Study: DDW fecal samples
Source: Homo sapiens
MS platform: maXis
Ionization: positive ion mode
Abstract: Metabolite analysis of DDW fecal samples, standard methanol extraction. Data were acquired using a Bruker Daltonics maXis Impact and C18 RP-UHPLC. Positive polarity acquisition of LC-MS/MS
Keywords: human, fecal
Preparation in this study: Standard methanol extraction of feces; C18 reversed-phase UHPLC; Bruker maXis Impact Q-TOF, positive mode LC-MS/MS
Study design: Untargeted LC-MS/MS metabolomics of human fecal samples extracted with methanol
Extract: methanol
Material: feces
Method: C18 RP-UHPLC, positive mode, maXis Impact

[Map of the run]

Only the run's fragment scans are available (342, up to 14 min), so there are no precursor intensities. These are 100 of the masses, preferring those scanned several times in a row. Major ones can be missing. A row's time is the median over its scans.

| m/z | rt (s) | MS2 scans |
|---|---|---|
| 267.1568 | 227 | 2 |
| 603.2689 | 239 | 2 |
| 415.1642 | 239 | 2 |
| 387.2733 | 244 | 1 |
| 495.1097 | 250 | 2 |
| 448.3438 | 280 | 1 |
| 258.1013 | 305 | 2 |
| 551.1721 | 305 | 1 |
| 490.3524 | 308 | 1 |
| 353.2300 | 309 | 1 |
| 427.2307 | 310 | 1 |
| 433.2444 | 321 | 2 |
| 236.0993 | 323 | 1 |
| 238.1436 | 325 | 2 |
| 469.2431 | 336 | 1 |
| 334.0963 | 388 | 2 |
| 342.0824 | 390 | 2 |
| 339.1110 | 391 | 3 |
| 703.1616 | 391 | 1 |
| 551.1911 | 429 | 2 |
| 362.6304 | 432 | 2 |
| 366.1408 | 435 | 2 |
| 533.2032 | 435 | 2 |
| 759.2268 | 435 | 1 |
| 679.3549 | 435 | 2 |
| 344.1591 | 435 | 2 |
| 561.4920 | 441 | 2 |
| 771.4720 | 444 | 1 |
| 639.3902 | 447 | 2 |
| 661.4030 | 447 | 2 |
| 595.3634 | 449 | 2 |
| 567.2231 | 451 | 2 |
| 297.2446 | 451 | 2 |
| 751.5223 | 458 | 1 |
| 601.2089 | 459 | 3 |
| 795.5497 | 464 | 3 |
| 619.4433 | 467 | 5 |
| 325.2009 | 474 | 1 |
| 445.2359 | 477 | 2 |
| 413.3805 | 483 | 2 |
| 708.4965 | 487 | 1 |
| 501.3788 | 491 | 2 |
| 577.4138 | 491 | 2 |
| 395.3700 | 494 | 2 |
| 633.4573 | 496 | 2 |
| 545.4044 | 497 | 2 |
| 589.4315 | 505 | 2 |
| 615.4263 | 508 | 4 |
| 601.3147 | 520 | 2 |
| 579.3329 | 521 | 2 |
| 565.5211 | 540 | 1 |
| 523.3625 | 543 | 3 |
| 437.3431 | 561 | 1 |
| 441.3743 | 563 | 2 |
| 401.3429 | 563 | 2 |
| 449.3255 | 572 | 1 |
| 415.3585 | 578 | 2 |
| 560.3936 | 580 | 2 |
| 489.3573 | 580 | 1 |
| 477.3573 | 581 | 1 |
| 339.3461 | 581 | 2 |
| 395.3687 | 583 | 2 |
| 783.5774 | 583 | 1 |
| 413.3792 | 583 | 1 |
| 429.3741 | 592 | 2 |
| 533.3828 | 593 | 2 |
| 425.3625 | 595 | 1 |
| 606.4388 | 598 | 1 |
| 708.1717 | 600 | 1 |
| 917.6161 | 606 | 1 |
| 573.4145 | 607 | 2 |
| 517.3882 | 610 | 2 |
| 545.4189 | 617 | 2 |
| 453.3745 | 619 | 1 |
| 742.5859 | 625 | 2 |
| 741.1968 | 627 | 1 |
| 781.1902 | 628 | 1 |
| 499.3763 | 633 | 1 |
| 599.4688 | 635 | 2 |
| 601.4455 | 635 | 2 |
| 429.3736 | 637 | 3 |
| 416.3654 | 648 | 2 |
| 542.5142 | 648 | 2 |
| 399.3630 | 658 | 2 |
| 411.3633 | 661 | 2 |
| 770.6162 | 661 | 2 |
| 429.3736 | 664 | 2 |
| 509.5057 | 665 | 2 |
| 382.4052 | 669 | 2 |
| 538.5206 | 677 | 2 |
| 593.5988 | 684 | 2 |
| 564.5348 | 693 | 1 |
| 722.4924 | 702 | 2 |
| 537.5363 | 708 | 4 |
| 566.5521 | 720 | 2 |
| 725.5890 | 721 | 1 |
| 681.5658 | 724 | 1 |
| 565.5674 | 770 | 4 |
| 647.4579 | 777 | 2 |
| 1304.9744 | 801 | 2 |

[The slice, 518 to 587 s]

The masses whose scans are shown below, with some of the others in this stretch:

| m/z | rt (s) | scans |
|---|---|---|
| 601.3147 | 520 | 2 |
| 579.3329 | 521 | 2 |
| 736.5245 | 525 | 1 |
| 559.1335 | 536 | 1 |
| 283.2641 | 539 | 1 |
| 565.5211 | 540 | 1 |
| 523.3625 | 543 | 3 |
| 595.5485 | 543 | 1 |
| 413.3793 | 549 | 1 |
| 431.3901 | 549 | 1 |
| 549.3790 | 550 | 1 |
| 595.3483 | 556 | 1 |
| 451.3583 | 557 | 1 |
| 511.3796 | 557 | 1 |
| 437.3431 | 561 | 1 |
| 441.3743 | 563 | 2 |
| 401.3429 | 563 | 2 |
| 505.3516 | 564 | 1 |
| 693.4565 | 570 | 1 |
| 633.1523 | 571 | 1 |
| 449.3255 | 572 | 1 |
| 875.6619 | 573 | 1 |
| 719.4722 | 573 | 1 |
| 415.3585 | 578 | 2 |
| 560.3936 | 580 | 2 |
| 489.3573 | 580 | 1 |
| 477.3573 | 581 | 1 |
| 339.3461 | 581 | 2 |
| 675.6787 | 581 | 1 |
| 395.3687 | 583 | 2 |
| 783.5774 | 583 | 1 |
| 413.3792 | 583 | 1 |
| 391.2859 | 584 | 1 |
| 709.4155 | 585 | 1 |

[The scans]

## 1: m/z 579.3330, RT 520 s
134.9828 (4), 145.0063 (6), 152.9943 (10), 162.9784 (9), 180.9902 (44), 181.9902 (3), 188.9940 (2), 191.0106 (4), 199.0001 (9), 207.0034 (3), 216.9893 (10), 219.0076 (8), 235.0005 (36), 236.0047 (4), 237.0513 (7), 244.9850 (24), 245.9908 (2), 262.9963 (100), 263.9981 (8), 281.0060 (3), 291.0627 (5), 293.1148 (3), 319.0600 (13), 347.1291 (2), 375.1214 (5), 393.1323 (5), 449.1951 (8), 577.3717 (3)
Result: C28H52O10P+; most likely C28H51O10P as [M+H]+. No structure assigned. A better scan would help confirm this. Estimated probability 0.76.
Peak formulas, by exact mass: 152.9943: C3H6O5P+; 162.9784: C4H4O5P+; 180.9902: C4H6O6P+; 191.0106: C6H8O5P+; 199.0001: C4H8O7P+; 216.9893: C7H6O6P+; 235.0005: C7H8O7P+; 237.0513: C8H14O6P+; 244.9850: C8H6O7P+; 291.0627: C11H16O7P+; 393.1323: C16H26O9P+; 449.1951: C20H34O9P+
Chance of each structure for C28H51O10P [M+H]+: CCCCOC(=O)CC(C(=O)OCCCC)P(=O)(OCCCC)C(CC(=O)OCCCC)C(=O)OCCCC (in silico), p=13%; something else, p=87%

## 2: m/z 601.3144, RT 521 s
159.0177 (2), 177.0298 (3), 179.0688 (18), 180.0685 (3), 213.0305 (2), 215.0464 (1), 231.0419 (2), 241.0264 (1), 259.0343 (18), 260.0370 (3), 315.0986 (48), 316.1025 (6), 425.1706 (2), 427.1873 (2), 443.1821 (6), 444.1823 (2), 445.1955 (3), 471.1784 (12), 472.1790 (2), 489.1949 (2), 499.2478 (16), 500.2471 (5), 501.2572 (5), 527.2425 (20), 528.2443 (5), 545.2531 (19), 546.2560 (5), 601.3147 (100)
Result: Appears at about the same time as scan 1, and the two masses fit one molecule, C28H51O10P, as [M+H]+ there and [M+Na]+ here. That would make the ion C28H51NaO10P+.
Peak formulas, by exact mass: 177.0298: C4H11NaO4P+; 179.0688: C8H12NaO3+; 259.0343: C8H13NaO6P+; 427.1873: C19H33NaO7P+; 443.1821: C19H33NaO8P+; 445.1955: C19H35NaO8P+; 471.1784: C20H33NaO9P+; 499.2478: C25H40O8P+; 501.2572: C23H43NaO8P+; 601.3147: C28H51NaO10P+ (precursor)

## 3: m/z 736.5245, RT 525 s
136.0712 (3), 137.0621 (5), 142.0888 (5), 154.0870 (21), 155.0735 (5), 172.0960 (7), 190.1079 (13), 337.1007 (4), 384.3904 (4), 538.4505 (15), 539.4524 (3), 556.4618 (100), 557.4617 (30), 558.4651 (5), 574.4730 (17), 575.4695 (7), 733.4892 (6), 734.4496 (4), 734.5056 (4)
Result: C38H74NO12+; most likely C38H73NO12 as [M+H]+. No structure assigned.

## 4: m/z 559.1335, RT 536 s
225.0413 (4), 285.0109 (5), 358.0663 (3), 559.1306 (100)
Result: Reads as siloxane background ion. A better scan would help confirm this. Estimated probability 0.93.

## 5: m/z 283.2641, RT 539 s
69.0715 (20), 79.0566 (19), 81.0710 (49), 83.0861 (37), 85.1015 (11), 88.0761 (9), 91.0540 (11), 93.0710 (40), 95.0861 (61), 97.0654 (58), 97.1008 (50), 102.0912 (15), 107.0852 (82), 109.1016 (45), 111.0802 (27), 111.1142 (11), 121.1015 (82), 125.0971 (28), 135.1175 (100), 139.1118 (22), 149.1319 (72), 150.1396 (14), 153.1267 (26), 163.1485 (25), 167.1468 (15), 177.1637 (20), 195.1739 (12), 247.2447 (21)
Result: C18H35O2+; most likely C18H34O2 as [M+H]+. No structure assigned. Estimated probability 0.86.
Peak formulas, by exact mass: 83.0861: C6H11+; 85.1015: C6H13+; 91.0540: C7H7+; 95.0861: C7H11+; 97.0654: C6H9O+; 97.1008: C7H13+; 107.0852: C8H11+; 109.1016: C8H13+; 111.0802: C7H11O+; 121.1015: C9H13+; 125.0971: C8H13O+; 135.1175: C10H15+; 139.1118: C9H15O+; 149.1319: C11H17+; 153.1267: C10H17O+; 195.1739: C13H23O+ (loss of C5H12O)

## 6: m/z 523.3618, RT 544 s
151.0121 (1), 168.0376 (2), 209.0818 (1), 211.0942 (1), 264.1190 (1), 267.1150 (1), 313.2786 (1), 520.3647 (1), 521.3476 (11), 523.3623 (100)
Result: Ion formula probably C28H52NaO7+.

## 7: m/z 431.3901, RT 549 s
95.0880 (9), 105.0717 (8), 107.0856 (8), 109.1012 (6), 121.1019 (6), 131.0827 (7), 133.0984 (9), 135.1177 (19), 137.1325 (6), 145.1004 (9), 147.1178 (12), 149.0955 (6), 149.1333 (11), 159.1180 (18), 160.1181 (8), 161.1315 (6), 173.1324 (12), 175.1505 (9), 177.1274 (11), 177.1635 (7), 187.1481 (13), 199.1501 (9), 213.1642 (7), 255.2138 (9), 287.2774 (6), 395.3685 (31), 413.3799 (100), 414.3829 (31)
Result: C29H51O2+; most likely C29H50O2 as [M+H]+. No structure assigned. Estimated probability 0.72.
Peak formulas, by exact mass: 107.0856: C8H11+; 109.1012: C8H13+; 121.1019: C9H13+; 135.1177: C10H15+; 137.1325: C10H17+; 145.1004: C11H13+; 147.1178: C11H15+; 149.0955: C10H13O+; 149.1333: C11H17+; 161.1315: C12H17+; 173.1324: C13H17+; 177.1274: C12H17O+; 177.1635: C13H21+; 187.1481: C14H19+; 213.1642: C16H21+; 395.3685: C29H47+ (loss of 2 H2O); 413.3799: C29H49O+ (loss of H2O)
Chance of each structure for C29H50O2 [M+H]+: CCC(CCC(C)C1CCC2C3CC4OC45CC(O)CCC5(C)C3CCC12C)C(C)C, p=9%; CCC(CCC(C)C1CCC2C3CC=C4CC(O)CCC4(CO)C3CCC12C)C(C)C, p=4%; something else, p=87%

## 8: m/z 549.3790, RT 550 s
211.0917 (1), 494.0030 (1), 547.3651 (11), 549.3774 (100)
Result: Ion formula probably C32H53O7+.

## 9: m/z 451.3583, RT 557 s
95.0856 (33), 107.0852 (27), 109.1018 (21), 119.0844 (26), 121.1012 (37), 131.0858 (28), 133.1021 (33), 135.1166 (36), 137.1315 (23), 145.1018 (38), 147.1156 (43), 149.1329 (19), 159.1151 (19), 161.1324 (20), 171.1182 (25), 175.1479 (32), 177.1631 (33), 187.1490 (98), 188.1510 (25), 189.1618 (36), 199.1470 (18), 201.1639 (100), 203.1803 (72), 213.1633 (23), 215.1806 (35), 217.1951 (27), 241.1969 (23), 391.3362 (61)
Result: Ion formula C31H47O2+; adduct and structure open. Estimated probability 1.00.
Peak formulas, by exact mass: 95.0856: C7H11+; 107.0852: C8H11+; 109.1018: C8H13+; 119.0844: C9H11+; 121.1012: C9H13+; 131.0858: C10H11+; 133.1021: C10H13+; 135.1166: C10H15+; 137.1315: C10H17+; 145.1018: C11H13+; 149.1329: C11H17+; 161.1324: C12H17+; 175.1479: C13H19+; 177.1631: C13H21+; 187.1490: C14H19+; 199.1470: C15H19+; 201.1639: C15H21+; 203.1803: C15H23+; 213.1633: C16H21+; 215.1806: C16H23+; 217.1951: C16H25+; 391.3362: C29H43+ (loss of C2H4O2)

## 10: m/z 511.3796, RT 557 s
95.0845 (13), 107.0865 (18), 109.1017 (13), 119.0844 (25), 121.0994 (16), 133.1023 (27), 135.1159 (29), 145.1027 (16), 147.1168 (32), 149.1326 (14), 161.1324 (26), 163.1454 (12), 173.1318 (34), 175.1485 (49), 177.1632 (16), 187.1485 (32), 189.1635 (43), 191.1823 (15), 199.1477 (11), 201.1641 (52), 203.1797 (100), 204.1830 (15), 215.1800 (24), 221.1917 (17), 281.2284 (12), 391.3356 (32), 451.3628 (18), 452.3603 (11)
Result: Ion formula C33H51O4+; adduct and structure open. Estimated probability 1.00.
Peak formulas, by exact mass: 95.0845: C7H11+; 107.0865: C8H11+; 109.1017: C8H13+; 119.0844: C9H11+; 135.1159: C10H15+; 147.1168: C11H15+; 149.1326: C11H17+; 161.1324: C12H17+; 173.1318: C13H17+; 175.1485: C13H19+; 177.1632: C13H21+; 187.1485: C14H19+; 189.1635: C14H21+; 199.1477: C15H19+; 201.1641: C15H21+; 203.1797: C15H23+; 215.1800: C16H23+; 281.2284: C21H29+; 391.3356: C29H43+

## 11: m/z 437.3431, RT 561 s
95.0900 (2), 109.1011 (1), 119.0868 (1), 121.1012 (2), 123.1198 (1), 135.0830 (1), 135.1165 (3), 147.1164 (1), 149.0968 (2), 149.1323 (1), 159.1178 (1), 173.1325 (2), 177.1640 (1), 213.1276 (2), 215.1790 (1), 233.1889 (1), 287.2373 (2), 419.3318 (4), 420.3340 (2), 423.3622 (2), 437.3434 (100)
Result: Ion formula C30H45O2+; adduct and structure open. Estimated probability 0.95.
Peak formulas, by exact mass: 109.1011: C8H13+; 121.1012: C9H13+; 135.1165: C10H15+; 147.1164: C11H15+; 149.0968: C10H13O+; 149.1323: C11H17+; 159.1178: C12H15+; 173.1325: C13H17+; 177.1640: C13H21+; 213.1276: C15H17O+; 215.1790: C16H23+; 233.1889: C16H25O+; 287.2373: C20H31O+; 419.3318: C30H43O+ (loss of H2O); 437.3434: C30H45O2+ (precursor)
Chance of each structure for C30H44O2 [M+H]+: CC1CCC2(C)CCC3(C)C(=CC(=O)C4C5(C)C=CC(=O)C(C)(C)C5CCC43C)C2C1C (in silico), p=7%; CC1(C)CCC2(C)CCC3(C)C(=CC(=O)C4C5(C)C=CC(=O)C(C)(C)C5CCC43C)C2C1 (in silico), p=7%; CC1(C)CCC2(C)CCC3(C)C(C(=O)C=C4C5(C)C=CC(=O)C(C)(C)C5CCC43C)C2C1, p=3%; something else, p=83%

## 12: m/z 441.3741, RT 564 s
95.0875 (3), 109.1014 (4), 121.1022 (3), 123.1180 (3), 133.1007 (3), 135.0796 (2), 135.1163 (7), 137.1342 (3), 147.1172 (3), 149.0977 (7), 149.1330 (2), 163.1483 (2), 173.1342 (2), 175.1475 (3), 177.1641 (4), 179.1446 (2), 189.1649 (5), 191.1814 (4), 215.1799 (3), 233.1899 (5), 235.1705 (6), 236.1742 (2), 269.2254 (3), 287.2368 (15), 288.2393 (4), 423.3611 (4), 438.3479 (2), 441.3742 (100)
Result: [M+H]+ of C30H48O2, probably 11-oxo-alpha-amyrin, CC1CCC2(C)CCC3(C)C(=CC(=O)C4C5(C)CCC(O)C(C)(C)C5CCC43C)C2C1C. Estimated probability 0.71.
Peak formulas, by exact mass: 109.1014: C8H13+; 121.1022: C9H13+; 133.1007: C10H13+; 135.0796: C9H11O+; 135.1163: C10H15+; 147.1172: C11H15+; 149.1330: C11H17+; 163.1483: C12H19+; 175.1475: C13H19+; 177.1641: C13H21+; 189.1649: C14H21+; 215.1799: C16H23+; 233.1899: C16H25O+; 235.1705: C15H23O2+; 269.2254: C20H29+; 287.2368: C20H31O+; 423.3611: C30H47O+ (loss of H2O); 441.3742: C30H49O2+ (precursor)
Chance of each structure for C30H48O2 [M+H]+: 11-oxo-alpha-amyrin, CC1CCC2(C)CCC3(C)C(=CC(=O)C4C5(C)CCC(O)C(C)(C)C5CCC43C)C2C1C, p=71%; 11-oxo-beta-amyrin, CC1(C)CCC2(C)CCC3(C)C(=CC(=O)C4C5(C)CCC(O)C(C)(C)C5CCC43C)C2C1, p=16%; something else, p=13%

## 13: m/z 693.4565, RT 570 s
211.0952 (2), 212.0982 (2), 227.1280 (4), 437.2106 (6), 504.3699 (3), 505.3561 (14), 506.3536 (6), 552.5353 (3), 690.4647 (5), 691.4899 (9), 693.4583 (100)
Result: Ion formula C37H66NaO10+; adduct and structure open. A better scan would help confirm this.

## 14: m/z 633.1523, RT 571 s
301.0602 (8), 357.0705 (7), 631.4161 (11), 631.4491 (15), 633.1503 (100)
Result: Reads as siloxane background ion. A better scan would help confirm this. Estimated probability 0.93.

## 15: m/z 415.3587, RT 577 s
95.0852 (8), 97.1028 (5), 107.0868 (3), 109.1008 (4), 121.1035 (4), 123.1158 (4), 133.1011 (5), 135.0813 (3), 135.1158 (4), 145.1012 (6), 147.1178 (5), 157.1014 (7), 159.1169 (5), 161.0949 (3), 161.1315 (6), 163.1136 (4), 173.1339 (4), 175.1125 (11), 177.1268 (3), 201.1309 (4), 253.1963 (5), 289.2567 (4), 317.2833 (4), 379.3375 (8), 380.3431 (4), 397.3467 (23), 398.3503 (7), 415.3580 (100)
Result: C28H47O2+; most likely C28H46O2 as [M+H]+. No structure assigned. Estimated probability 0.81. Class: Steroids and steroid derivatives.
Peak formulas, by exact mass: 95.0852: C7H11+; 109.1008: C8H13+; 123.1158: C9H15+; 133.1011: C10H13+; 135.0813: C9H11O+; 135.1158: C10H15+; 145.1012: C11H13+; 147.1178: C11H15+; 157.1014: C12H13+; 159.1169: C12H15+; 161.1315: C12H17+; 175.1125: C12H15O+; 177.1268: C12H17O+; 317.2833: C22H37O+ (loss of C6H10O); 379.3375: C28H43+ (loss of 2 H2O); 397.3467: C28H45O+ (loss of H2O); 415.3580: C28H47O2+ (precursor)
Chance of each structure for C28H46O2 [M+H]+: CC(C)C(C)CCC(C)C1CCC2C3C(C=O)=C4CC(O)CCC4(C)C3CCC12C, p=17%; 7-Ketocampesterol, CC(C)C(C)CCC(C)C1CCC2C3C(=O)C=C4CC(O)CCC4(C)C3CCC12C, p=12%; CCC(CCCC1CCC2C3C(=O)C=C4CC(O)CCC4(C)C3CCC12C)C(C)C, p=3%; something else, p=68%

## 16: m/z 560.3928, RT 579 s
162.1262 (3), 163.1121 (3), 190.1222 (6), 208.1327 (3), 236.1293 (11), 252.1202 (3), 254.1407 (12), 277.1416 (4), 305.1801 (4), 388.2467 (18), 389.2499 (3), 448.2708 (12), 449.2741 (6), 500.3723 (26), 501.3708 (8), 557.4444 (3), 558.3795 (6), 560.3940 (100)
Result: C31H55NNaO6+; most likely C31H55NO6 as [M+Na]+. No structure assigned. Estimated probability 0.73.
Peak formulas, by exact mass: 162.1262: C9H17NNa+; 163.1121: C11H15O+; 190.1222: C12H16NO+; 208.1327: C12H18NO2+; 236.1293: C13H18NO3+; 252.1202: C11H19NNaO4+; 388.2467: C21H35NNaO4+; 560.3940: C31H55NNaO6+ (precursor)

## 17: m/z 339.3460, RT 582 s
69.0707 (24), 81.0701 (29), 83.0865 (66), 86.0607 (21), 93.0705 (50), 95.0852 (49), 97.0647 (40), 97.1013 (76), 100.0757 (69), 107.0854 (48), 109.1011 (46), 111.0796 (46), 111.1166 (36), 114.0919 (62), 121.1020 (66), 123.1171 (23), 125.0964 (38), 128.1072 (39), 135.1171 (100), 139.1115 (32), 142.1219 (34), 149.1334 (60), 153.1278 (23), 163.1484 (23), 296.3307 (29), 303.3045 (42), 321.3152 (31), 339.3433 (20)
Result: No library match. No formula scored well. By mass alone: 135.1171 C10H15+, 123.1171 C9H15+, 121.1020 C9H13+, 114.0919 C6H12NO+, 111.1166 C8H15+, 109.1011 C8H13+, 107.0854 C8H11+, 97.1013 C7H13+, 95.0852 C7H11+, 93.0705 C7H9+, 86.0607 C4H8NO+, 83.0865 C6H11+, 81.0701 C6H9+, 69.0707 C5H9+.

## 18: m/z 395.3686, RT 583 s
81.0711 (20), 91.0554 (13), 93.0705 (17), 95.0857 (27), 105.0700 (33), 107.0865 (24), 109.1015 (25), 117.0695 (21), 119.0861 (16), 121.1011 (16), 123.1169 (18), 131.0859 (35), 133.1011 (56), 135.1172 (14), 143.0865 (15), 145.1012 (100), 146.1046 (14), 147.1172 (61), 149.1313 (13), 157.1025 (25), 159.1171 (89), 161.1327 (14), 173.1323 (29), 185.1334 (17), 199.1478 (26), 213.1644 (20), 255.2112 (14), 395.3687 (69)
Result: Ion formula probably C29H47+. Estimated probability 0.88.
Peak formulas, by exact mass: 93.0705: C7H9+; 95.0857: C7H11+; 105.0700: C8H9+; 107.0865: C8H11+; 109.1015: C8H13+; 117.0695: C9H9+; 119.0861: C9H11+; 121.1011: C9H13+; 123.1169: C9H15+; 131.0859: C10H11+; 133.1011: C10H13+; 135.1172: C10H15+; 143.0865: C11H11+; 145.1012: C11H13+; 147.1172: C11H15+; 159.1171: C12H15+; 161.1327: C12H17+; 173.1323: C13H17+; 185.1334: C14H17+; 199.1478: C15H19+; 213.1644: C16H21+; 255.2112: C19H27+; 395.3687: C29H47+ (precursor)
Chance of each structure: Ikshusterol, CCC(CCC(C)C1CCC2C3C(O)C=C4CC(O)CCC4(C)C3CCC12C)C(C)C as [M+H-2H2O]+, p=19%; Stigmast-4-ene-3,6-diol, CCC(CCC(C)C1CCC2C3CC(O)C4=CC(O)CCC4(C)C3CCC12C)C(C)C as [M+H-2H2O]+, p=4%; CCC(CCC(C)C1CCC2C3C=CC4=CC=CCC4(C)C3CCC12C)C(C)C as [M+H]+, p=4%; something else, p=73%

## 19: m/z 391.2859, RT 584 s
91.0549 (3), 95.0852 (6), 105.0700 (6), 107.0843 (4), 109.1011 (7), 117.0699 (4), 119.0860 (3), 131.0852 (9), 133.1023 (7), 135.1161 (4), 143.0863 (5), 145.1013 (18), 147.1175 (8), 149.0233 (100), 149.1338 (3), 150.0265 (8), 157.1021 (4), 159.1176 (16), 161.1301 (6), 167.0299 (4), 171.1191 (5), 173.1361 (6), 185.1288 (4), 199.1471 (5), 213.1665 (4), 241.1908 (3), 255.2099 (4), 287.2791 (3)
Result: C24H39O4+; most likely C24H38O4 as [M+H]+. No structure assigned. Estimated probability 0.82.
Peak formulas, by exact mass: 95.0852: C7H11+; 105.0700: C8H9+; 109.1011: C8H13+; 131.0852: C10H11+; 133.1023: C10H13+; 135.1161: C10H15+; 143.0863: C11H11+; 145.1013: C11H13+; 147.1175: C11H15+; 149.0233: C8H5O3+; 159.1176: C12H15+; 199.1471: C15H19+
Chance of each structure for C24H38O4 [M+H]+: CCCOC(=O)OC1CCC2C3CCC4CC(OC)C=CC4(C)C3CCC12C, p=7%; CCOC(=O)OC1CCC2C3CCC4=CC(OCC)CCC4(C)C3CCC12C, p=5%; something else, p=88%

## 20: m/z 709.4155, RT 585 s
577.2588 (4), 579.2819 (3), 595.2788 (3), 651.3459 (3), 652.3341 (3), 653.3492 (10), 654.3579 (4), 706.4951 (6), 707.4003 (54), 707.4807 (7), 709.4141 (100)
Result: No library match. Formula candidates: C38H61O12+ 0.08. Mass differences fit C4H8 to 653.3492.

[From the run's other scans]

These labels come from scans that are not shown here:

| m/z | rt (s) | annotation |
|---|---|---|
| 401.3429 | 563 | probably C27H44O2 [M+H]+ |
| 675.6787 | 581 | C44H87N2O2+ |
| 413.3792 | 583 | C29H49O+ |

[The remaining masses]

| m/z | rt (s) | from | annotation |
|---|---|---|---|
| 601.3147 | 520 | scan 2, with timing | probably [M+Na]+ of the molecule that gives 579.3329 (C28H51O10P) |
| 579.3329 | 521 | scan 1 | probably C28H51O10P [M+H]+ |
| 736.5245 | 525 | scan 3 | probably C38H73NO12 [M+H]+ |
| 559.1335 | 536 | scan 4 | probably a siloxane background ion |
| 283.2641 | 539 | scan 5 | probably C18H34O2 [M+H]+ |
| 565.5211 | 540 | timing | probably [2M+H]+ of the molecule that gives 283.2641 (C18H34O2) |
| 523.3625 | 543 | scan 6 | tentatively C28H52NaO7+ |
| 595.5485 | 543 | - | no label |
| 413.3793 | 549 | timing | probably [M+H-H2O]+ of the molecule that gives 431.3901 (C29H50O2) |
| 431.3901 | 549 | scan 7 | probably C29H50O2 [M+H]+ |
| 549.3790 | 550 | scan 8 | tentatively C32H53O7+ |
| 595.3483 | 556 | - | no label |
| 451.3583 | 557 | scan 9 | C31H47O2+ |
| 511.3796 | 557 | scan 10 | C33H51O4+ |
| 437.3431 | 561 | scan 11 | C30H45O2+ |
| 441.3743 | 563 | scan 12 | likely 11-oxo-alpha-amyrin, C30H48O2 [M+H]+ |
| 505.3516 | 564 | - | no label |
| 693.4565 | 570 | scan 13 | probably C37H66NaO10+ |
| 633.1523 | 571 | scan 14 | probably a siloxane background ion |
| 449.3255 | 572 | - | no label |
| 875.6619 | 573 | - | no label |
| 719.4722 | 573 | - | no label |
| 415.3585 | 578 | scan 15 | probably C28H46O2 [M+H]+ |
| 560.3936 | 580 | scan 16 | probably C31H55NO6 [M+Na]+ |
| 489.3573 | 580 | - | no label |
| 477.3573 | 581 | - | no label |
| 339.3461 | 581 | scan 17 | no label |
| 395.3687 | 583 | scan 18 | tentatively C29H47+ |
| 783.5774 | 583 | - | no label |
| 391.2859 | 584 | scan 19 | probably C24H38O4 [M+H]+ |
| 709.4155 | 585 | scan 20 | no label |

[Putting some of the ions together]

- At 521 s, 2 masses probably come from one molecule, C28H51O10P: 579.3329 [M+H]+ and 601.3147 [M+Na]+.
- At 539 s, 2 masses probably come from one molecule, C18H34O2: 283.2641 [M+H]+ and 565.5211 [2M+H]+.
- At 549 s, 2 masses probably come from one molecule, C29H50O2: 431.3901 [M+H]+ and 413.3793 [M+H-H2O]+.